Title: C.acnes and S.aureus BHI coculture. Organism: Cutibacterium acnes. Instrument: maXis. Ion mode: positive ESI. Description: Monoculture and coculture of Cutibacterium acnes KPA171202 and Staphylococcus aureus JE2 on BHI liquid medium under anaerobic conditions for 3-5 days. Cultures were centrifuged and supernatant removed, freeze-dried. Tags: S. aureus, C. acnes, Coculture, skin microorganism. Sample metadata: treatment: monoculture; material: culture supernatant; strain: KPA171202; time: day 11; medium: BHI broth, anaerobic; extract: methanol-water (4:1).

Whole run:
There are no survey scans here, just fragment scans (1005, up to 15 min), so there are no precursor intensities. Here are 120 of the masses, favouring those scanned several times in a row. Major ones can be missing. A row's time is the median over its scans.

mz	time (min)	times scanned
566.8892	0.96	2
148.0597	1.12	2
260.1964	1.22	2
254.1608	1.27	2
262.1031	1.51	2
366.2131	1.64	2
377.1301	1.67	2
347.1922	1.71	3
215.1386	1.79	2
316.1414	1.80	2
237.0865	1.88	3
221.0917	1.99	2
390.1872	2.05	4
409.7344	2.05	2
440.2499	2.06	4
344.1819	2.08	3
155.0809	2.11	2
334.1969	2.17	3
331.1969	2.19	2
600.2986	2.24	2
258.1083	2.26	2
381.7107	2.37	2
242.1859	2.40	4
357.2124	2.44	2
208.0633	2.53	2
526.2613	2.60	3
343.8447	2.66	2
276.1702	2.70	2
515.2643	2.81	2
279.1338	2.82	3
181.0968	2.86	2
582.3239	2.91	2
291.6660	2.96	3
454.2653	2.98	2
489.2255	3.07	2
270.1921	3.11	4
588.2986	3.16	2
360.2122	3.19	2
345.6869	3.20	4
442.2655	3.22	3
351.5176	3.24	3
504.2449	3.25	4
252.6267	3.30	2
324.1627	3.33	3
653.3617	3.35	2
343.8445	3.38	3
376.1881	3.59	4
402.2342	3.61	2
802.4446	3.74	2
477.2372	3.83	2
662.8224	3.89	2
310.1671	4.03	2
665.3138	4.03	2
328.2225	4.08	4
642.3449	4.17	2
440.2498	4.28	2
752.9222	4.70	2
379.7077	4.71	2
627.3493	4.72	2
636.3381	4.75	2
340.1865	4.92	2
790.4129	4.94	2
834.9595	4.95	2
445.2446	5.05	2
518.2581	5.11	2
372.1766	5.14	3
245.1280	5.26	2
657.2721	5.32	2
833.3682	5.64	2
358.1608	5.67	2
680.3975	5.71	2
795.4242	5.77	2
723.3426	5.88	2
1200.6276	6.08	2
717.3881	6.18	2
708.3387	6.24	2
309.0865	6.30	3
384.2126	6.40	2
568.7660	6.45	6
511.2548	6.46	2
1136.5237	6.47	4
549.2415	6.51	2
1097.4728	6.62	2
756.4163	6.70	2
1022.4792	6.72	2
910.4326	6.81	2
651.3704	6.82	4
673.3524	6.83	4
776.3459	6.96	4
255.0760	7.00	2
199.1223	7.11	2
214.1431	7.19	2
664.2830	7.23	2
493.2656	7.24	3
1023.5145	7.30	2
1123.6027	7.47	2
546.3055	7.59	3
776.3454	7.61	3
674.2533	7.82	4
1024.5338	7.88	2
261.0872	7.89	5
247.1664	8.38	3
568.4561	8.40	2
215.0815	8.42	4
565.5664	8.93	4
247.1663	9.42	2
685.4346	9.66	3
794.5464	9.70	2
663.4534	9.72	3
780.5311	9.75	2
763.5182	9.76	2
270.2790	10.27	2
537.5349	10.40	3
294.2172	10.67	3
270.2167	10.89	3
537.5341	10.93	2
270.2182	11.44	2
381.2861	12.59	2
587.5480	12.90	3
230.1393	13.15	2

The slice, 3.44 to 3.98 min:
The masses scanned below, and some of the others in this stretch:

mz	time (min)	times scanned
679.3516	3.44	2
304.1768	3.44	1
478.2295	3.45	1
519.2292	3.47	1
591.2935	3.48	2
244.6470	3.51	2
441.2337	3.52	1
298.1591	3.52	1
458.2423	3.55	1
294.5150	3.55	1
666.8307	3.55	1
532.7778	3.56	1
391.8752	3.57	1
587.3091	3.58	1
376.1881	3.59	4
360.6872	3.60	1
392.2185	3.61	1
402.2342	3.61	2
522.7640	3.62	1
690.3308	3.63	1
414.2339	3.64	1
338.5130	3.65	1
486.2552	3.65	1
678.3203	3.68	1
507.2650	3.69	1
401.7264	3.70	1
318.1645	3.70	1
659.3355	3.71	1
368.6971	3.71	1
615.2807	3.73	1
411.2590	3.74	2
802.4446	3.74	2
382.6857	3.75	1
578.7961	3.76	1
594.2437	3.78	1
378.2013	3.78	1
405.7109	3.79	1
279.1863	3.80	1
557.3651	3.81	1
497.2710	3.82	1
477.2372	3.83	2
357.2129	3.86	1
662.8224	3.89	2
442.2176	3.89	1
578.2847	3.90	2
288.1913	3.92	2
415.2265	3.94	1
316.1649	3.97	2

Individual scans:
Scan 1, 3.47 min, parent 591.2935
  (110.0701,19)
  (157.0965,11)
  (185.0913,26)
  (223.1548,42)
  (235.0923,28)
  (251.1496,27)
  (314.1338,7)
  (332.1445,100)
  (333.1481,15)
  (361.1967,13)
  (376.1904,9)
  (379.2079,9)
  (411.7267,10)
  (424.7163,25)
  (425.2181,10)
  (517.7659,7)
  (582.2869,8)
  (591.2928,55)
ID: Fragments with one fitting formula: 157.0965 C7H13N2O2+, 110.0701 C5H8N3+.

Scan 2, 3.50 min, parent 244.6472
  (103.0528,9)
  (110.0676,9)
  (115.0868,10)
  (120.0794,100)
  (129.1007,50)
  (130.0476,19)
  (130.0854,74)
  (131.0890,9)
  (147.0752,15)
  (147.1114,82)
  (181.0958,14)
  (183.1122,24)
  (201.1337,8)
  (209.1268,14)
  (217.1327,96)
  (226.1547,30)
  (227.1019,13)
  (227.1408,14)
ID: No confident match or formula.

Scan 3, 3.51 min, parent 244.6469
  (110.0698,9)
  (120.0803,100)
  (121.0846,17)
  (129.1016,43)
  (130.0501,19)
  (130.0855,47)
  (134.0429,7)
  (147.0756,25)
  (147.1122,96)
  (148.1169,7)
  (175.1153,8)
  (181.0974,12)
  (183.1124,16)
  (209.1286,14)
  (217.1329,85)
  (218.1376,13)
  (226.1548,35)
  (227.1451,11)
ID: Unknown.

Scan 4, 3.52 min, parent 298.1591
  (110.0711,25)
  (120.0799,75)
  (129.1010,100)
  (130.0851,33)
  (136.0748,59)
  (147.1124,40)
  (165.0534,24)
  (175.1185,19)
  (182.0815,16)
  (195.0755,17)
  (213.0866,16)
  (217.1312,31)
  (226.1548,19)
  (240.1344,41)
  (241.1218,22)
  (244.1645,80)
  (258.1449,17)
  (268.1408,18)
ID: Fragments with one fitting formula: 147.1124 C6H15N2O2+, 120.0799 C8H10N+.

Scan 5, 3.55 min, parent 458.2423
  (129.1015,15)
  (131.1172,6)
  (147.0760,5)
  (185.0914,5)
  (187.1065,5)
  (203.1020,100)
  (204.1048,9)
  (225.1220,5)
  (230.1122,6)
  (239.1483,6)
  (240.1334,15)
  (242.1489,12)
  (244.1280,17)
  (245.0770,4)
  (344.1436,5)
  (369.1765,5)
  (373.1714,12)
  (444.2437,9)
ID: Fragments with one fitting formula: 131.1172 C6H15N2O+, 129.1015 C6H13N2O+. Candidate ion formulas, none certain: C20H36N5O5S+, score 0.12.

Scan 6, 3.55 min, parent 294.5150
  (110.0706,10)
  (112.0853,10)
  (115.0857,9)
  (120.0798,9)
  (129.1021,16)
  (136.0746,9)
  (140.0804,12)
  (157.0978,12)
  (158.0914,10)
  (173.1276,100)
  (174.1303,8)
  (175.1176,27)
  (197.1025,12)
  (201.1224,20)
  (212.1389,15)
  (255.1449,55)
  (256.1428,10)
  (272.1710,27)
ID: Unknown.

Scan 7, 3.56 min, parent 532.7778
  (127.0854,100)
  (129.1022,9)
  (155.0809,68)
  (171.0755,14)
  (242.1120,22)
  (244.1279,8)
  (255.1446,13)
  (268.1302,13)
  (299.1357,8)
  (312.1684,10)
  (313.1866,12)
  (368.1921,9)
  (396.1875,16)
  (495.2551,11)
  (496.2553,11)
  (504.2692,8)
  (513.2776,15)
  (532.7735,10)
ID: Fragments with one fitting formula: 171.0755 C7H11N2O3+, 155.0809 C7H11N2O2+, 129.1022 C6H13N2O+.

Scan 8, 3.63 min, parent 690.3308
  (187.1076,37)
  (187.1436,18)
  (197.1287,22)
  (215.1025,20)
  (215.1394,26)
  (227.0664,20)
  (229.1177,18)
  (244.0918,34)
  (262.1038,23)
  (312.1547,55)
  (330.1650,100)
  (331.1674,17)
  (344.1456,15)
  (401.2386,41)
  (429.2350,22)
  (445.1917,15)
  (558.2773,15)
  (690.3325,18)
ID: C28H48N7O13+; most likely C28H47N7O13 as [M+H]+. No structure assigned. Confidence 0.79.
Assigned peaks: 187.1076 = C8H15N2O3+; 187.1436 = C9H19N2O2+; 227.0664 = C10H7N6O+; 244.0918 = C9H14N3O5+; 262.1038 = C10H12N7O2+; 344.1456 = C15H18N7O3+; 401.2386 = C18H33N4O6+; 445.1917 = C18H29N4O9+

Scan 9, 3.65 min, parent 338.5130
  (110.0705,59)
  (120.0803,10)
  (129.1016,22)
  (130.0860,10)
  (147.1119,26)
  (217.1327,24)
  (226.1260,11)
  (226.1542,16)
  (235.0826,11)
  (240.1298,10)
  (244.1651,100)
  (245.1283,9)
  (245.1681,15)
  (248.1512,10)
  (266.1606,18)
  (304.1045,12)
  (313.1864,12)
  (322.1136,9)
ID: Fragments with one fitting formula: 130.0860 C6H12NO2+, 129.1016 C6H13N2O+, 120.0803 C8H10N+, 110.0705 C5H8N3+.

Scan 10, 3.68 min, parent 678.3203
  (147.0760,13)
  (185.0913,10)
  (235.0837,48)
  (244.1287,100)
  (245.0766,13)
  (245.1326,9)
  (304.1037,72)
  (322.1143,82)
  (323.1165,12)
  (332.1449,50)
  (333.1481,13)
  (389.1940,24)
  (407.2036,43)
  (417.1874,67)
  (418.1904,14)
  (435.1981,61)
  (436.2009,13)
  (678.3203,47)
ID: Best ion formula, uncertain: C29H44N9O10+. Confidence 0.61.
Assigned peaks: 147.0760 = C5H11N2O3+; 185.0913 = C8H13N2O3+; 678.3203 = C29H44N9O10+ precursor

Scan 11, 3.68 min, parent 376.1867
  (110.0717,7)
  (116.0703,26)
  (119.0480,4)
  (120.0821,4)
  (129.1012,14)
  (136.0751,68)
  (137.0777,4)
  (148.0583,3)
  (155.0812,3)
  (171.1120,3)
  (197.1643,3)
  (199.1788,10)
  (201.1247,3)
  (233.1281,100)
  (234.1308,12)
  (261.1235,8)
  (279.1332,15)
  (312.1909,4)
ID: [M+H]+ of C19H25N3O5; a weak lead is Pro-Tyr-Pro, O=C(NC(Cc1ccc(O)cc1)C(=O)N1CCCC1C(=O)O)C1CCCN1 or something close to it. Confidence 0.61.
Assigned peaks: 116.0703 = C5H10NO2+; 119.0480 = C8H7O+; 129.1012 = C6H13N2O+; 136.0751 = C8H10NO+; 233.1281 = C13H17N2O2+; 279.1332 = C14H19N2O4+ loss of C5H7NO

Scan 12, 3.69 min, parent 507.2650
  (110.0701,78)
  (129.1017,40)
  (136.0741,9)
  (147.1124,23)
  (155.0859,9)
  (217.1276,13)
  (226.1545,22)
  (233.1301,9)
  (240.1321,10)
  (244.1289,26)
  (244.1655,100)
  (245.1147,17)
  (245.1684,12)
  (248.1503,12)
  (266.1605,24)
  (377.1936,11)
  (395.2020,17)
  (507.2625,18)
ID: Fragments with one fitting formula: 147.1124 C6H15N2O2+, 129.1017 C6H13N2O+, 110.0701 C5H8N3+.

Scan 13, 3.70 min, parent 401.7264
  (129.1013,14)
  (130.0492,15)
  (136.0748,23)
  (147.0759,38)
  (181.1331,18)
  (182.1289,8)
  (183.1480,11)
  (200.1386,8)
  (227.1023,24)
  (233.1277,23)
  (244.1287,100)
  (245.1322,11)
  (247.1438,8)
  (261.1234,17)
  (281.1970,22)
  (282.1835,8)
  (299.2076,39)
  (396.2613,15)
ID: Fragments with one fitting formula: 147.0759 C5H11N2O3+, 130.0492 C5H8NO3+.

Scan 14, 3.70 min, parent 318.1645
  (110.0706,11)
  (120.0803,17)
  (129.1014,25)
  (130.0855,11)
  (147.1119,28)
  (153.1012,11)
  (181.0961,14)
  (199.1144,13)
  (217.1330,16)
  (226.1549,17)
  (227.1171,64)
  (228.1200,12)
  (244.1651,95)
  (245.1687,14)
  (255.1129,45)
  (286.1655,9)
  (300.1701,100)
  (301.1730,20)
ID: Fragments with one fitting formula: 147.1119 C6H15N2O2+, 130.0855 C6H12NO2+, 129.1014 C6H13N2O+, 120.0803 C8H10N+, 110.0706 C5H8N3+.

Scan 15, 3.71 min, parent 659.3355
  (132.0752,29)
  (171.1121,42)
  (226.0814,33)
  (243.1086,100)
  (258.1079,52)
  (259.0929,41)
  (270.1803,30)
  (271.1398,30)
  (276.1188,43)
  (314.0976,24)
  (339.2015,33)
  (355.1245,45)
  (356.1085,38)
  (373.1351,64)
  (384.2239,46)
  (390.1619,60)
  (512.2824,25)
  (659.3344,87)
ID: C27H47N8O11+; most likely C27H46N8O11 as [M+H]+. No structure assigned. Confidence 0.89.
Ranked candidates for C27H46N8O11 [M+H]+: CCC(C)C(N)C(=O)NCC(=O)NC(C(=O)NC(CC(N)=O)C(=O)NC(CCC(N)=O)C(=O)NC(CCC(=O)O)C(=O)O)C(C)C (in silico) (16%); something else (84%)
Assigned peaks: 171.1121 = C8H15N2O2+; 226.0814 = C9H12N3O4+; 259.0929 = C11H11N6O2+; 270.1803 = C13H24N3O3+; 659.3344 = C27H47N8O11+ precursor

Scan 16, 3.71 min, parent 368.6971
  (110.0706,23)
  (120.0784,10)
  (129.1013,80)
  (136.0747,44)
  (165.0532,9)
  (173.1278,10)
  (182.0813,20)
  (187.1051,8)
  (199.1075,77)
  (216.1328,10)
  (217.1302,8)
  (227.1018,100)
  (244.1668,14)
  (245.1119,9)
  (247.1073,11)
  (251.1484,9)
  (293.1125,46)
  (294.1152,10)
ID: Fragments with one fitting formula: 110.0706 C5H8N3+.

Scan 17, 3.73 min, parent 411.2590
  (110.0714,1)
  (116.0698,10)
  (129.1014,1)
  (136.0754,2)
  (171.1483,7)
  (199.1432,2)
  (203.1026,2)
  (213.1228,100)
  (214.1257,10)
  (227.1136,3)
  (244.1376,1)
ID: Likely CC(C)C(N)C(=O)NC(C(=O)N1CCCC1C(=O)N1CCCC1C(=O)O)C(C)C or a close isomer (C20H34N4O5, [M+H]+). Confidence 0.78. Likely class: Polypeptides.
Assigned peaks: 116.0698 = C5H10NO2+; 171.1483 = C9H19N2O+; 213.1228 = C10H17N2O3+

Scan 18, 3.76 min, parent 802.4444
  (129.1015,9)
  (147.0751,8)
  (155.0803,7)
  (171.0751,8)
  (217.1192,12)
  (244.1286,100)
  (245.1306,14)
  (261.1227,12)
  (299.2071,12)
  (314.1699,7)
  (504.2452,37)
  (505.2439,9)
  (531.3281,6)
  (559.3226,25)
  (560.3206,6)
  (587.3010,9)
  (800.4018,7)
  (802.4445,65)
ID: [M+H]+ of C38H59N9O10; a weak lead is CC(NC(=O)C(N)CCCCN)C(=O)NC(C(=O)N1CCCC1C(=O)NC(Cc1ccc(O)cc1)C(=O)N1CCCC1C(=O)NC(CCC(N)=O)C(=O)O)C(C)C or something close to it. Confidence 0.51.
Ranked candidates for C38H59N9O10 [M+H]+: CC(NC(=O)C(N)CCCCN)C(=O)NC(C(=O)N1CCCC1C(=O)NC(Cc1ccc(O)cc1)C(=O)N1CCCC1C(=O)NC(CCC(N)=O)C(=O)O)C(C)C (35%); something else (65%)
Assigned peaks: 129.1015 = C6H13N2O+; 147.0751 = C5H11N2O3+; 155.0803 = C7H11N2O2+; 171.0751 = C7H11N2O3+; 217.1192 = C10H13N6+; 261.1227 = C14H17N2O3+; 299.2071 = C14H27N4O3+; 587.3010 = C25H43N6O10+; 802.4445 = C38H60N9O10+ precursor

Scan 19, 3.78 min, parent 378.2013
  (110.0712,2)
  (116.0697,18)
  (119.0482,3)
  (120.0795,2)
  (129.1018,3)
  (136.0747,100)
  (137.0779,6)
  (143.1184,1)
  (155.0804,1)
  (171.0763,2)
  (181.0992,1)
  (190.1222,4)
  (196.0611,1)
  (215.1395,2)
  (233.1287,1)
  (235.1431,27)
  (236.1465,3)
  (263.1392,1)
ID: Likely Tyr-Val-Pro, CC(C)C(NC(=O)C(N)Cc1ccc(O)cc1)C(=O)N1CCCC1C(=O)O or a close isomer (C19H27N3O5, [M+H]+). Confidence 0.79. Likely class: Carboxylic acids and derivatives.
Assigned peaks: 116.0697 = C5H10NO2+; 136.0747 = C8H10NO+; 235.1431 = C13H19N2O2+

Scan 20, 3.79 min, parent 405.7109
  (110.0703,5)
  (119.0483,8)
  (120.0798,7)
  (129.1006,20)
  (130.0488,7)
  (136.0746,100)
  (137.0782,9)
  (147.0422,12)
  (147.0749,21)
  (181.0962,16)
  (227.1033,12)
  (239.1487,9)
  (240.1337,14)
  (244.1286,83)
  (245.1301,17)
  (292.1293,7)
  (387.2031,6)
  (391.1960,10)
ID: Fragments with one fitting formula: 130.0488 C5H8NO3+, 120.0798 C8H10N+, 110.0703 C5H8N3+.

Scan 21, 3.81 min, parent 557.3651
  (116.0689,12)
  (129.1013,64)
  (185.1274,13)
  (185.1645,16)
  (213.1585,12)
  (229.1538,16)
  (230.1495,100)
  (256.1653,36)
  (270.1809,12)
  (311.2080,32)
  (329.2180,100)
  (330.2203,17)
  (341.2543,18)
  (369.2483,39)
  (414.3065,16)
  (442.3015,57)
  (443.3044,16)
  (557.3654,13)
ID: [M+H]+ of C26H48N6O7; a weak lead is CCC(C)C(NC(=O)C(NC(=O)C(CCCCN)NC(=O)C(N)C(C)O)C(C)C)C(=O)N1CCCC1C(=O)O or something close to it. Confidence 0.52.
Ranked candidates for C26H48N6O7 [M+H]+: CCC(C)C(NC(=O)C(NC(=O)C(CCCCN)NC(=O)C(N)C(C)O)C(C)C)C(=O)N1CCCC1C(=O)O (37%); something else (63%)
Assigned peaks: 129.1013 = C6H13N2O+; 185.1274 = C9H17N2O2+; 185.1645 = C10H21N2O+; 213.1585 = C11H21N2O2+; 229.1538 = C11H21N2O3+; 230.1495 = C10H20N3O3+; 256.1653 = C12H22N3O3+; 270.1809 = C13H24N3O3+; 311.2080 = C17H29NO4+•; 369.2483 = C18H33N4O4+; 414.3065 = C20H40N5O4+; 442.3015 = C21H40N5O5+; 557.3654 = C26H49N6O7+ precursor

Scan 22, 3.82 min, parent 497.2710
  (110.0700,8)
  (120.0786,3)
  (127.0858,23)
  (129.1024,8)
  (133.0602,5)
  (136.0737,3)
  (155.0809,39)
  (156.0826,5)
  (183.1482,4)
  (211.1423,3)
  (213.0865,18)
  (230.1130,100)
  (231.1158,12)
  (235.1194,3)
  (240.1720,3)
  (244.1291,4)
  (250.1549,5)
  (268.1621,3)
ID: [M+H]+ of C22H36N6O7; a weak lead is CCC(C)C(NC(=O)C1CCCN1C(=O)CN)C(=O)N1CCCC1C(=O)NC(CC(N)=O)C(=O)O or something close to it. Confidence 0.51. Likely class: Polypeptides.
Ranked candidates for C22H36N6O7 [M+H]+: CCC(C)C(NC(=O)C1CCCN1C(=O)CN)C(=O)N1CCCC1C(=O)NC(CC(N)=O)C(=O)O (22%); CC(C)CC(NC(=O)C1CCCN1C(=O)CN)C(=O)N1CCCC1C(=O)NC(CC(N)=O)C(=O)O (in silico) (6%); something else (72%)
Assigned peaks: 110.0700 = C5H8N3+; 127.0858 = C6H11N2O+; 129.1024 = C6H13N2O+; 133.0602 = C4H9N2O3+; 155.0809 = C7H11N2O2+; 230.1130 = C9H16N3O4+

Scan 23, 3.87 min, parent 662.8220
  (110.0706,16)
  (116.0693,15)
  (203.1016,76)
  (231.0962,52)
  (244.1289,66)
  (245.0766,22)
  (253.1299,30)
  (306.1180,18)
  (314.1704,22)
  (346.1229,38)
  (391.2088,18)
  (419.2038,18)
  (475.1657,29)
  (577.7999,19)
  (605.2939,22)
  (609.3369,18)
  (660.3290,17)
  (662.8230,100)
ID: Fragments with one fitting formula: 110.0706 C5H8N3+.

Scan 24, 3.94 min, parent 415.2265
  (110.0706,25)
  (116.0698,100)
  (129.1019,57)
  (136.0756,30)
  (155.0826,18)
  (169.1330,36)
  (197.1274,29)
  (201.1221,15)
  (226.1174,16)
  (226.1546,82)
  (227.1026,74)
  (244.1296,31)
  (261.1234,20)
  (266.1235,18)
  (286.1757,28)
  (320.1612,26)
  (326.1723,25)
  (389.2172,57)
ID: Fragments with one fitting formula: 169.1330 C9H17N2O+, 136.0756 C8H10NO+, 129.1019 C6H13N2O+, 116.0698 C5H10NO2+, 110.0706 C5H8N3+.

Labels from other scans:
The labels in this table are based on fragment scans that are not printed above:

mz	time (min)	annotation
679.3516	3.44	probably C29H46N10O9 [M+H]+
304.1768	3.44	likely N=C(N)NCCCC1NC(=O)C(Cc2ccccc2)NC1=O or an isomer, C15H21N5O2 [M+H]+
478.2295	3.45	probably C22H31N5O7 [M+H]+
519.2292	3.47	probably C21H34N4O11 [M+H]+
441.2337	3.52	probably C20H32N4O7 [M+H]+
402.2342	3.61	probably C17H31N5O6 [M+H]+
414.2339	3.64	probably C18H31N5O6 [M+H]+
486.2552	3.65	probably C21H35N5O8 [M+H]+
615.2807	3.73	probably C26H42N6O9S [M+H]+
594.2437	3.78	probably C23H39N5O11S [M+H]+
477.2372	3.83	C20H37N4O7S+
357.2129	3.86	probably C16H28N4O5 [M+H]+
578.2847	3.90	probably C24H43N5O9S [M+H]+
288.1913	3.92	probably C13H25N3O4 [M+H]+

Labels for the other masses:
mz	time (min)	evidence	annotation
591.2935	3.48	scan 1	not assigned
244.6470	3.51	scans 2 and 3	not assigned
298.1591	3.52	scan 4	not assigned
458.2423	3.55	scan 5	not assigned
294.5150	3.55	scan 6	not assigned
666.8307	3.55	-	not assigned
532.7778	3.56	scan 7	not assigned
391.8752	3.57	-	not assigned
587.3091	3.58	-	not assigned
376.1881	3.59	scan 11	tentatively Pro-Tyr-Pro or an isomer, C19H25N3O5 [M+H]+
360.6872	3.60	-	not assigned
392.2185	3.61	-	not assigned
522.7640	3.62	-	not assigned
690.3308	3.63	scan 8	probably C28H47N7O13 [M+H]+
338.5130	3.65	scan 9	not assigned
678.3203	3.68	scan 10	tentatively C29H44N9O10+
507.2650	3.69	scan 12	not assigned
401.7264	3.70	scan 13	not assigned
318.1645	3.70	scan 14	not assigned
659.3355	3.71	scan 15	probably C27H46N8O11 [M+H]+
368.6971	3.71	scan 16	not assigned
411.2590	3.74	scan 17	likely CC(C)C(N)C(=O)NC(C(=O)N1CCCC1C(=O)N1CCCC1C(=O)O)C(C)C or an isomer, C20H34N4O5 [M+H]+
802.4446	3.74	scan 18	tentatively CC(NC(=O)C(N)CCCCN)C(=O)NC(C(=O)N1CCCC1C(=O)NC(Cc1ccc(O)cc1)C(=O)N1CCCC1C(=O)NC(CCC(N)=O)C(=O)O)C(C)C or an isomer, C38H59N9O10 [M+H]+
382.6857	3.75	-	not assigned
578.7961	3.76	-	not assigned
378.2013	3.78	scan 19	likely Tyr-Val-Pro or an isomer, C19H27N3O5 [M+H]+
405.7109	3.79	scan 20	not assigned
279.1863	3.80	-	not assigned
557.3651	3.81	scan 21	tentatively CCC(C)C(NC(=O)C(NC(=O)C(CCCCN)NC(=O)C(N)C(C)O)C(C)C)C(=O)N1CCCC1C(=O)O or an isomer, C26H48N6O7 [M+H]+
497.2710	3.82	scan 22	tentatively CCC(C)C(NC(=O)C1CCCN1C(=O)CN)C(=O)N1CCCC1C(=O)NC(CC(N)=O)C(=O)O or an isomer, C22H36N6O7 [M+H]+
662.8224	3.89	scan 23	not assigned
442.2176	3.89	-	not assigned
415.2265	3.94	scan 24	not assigned
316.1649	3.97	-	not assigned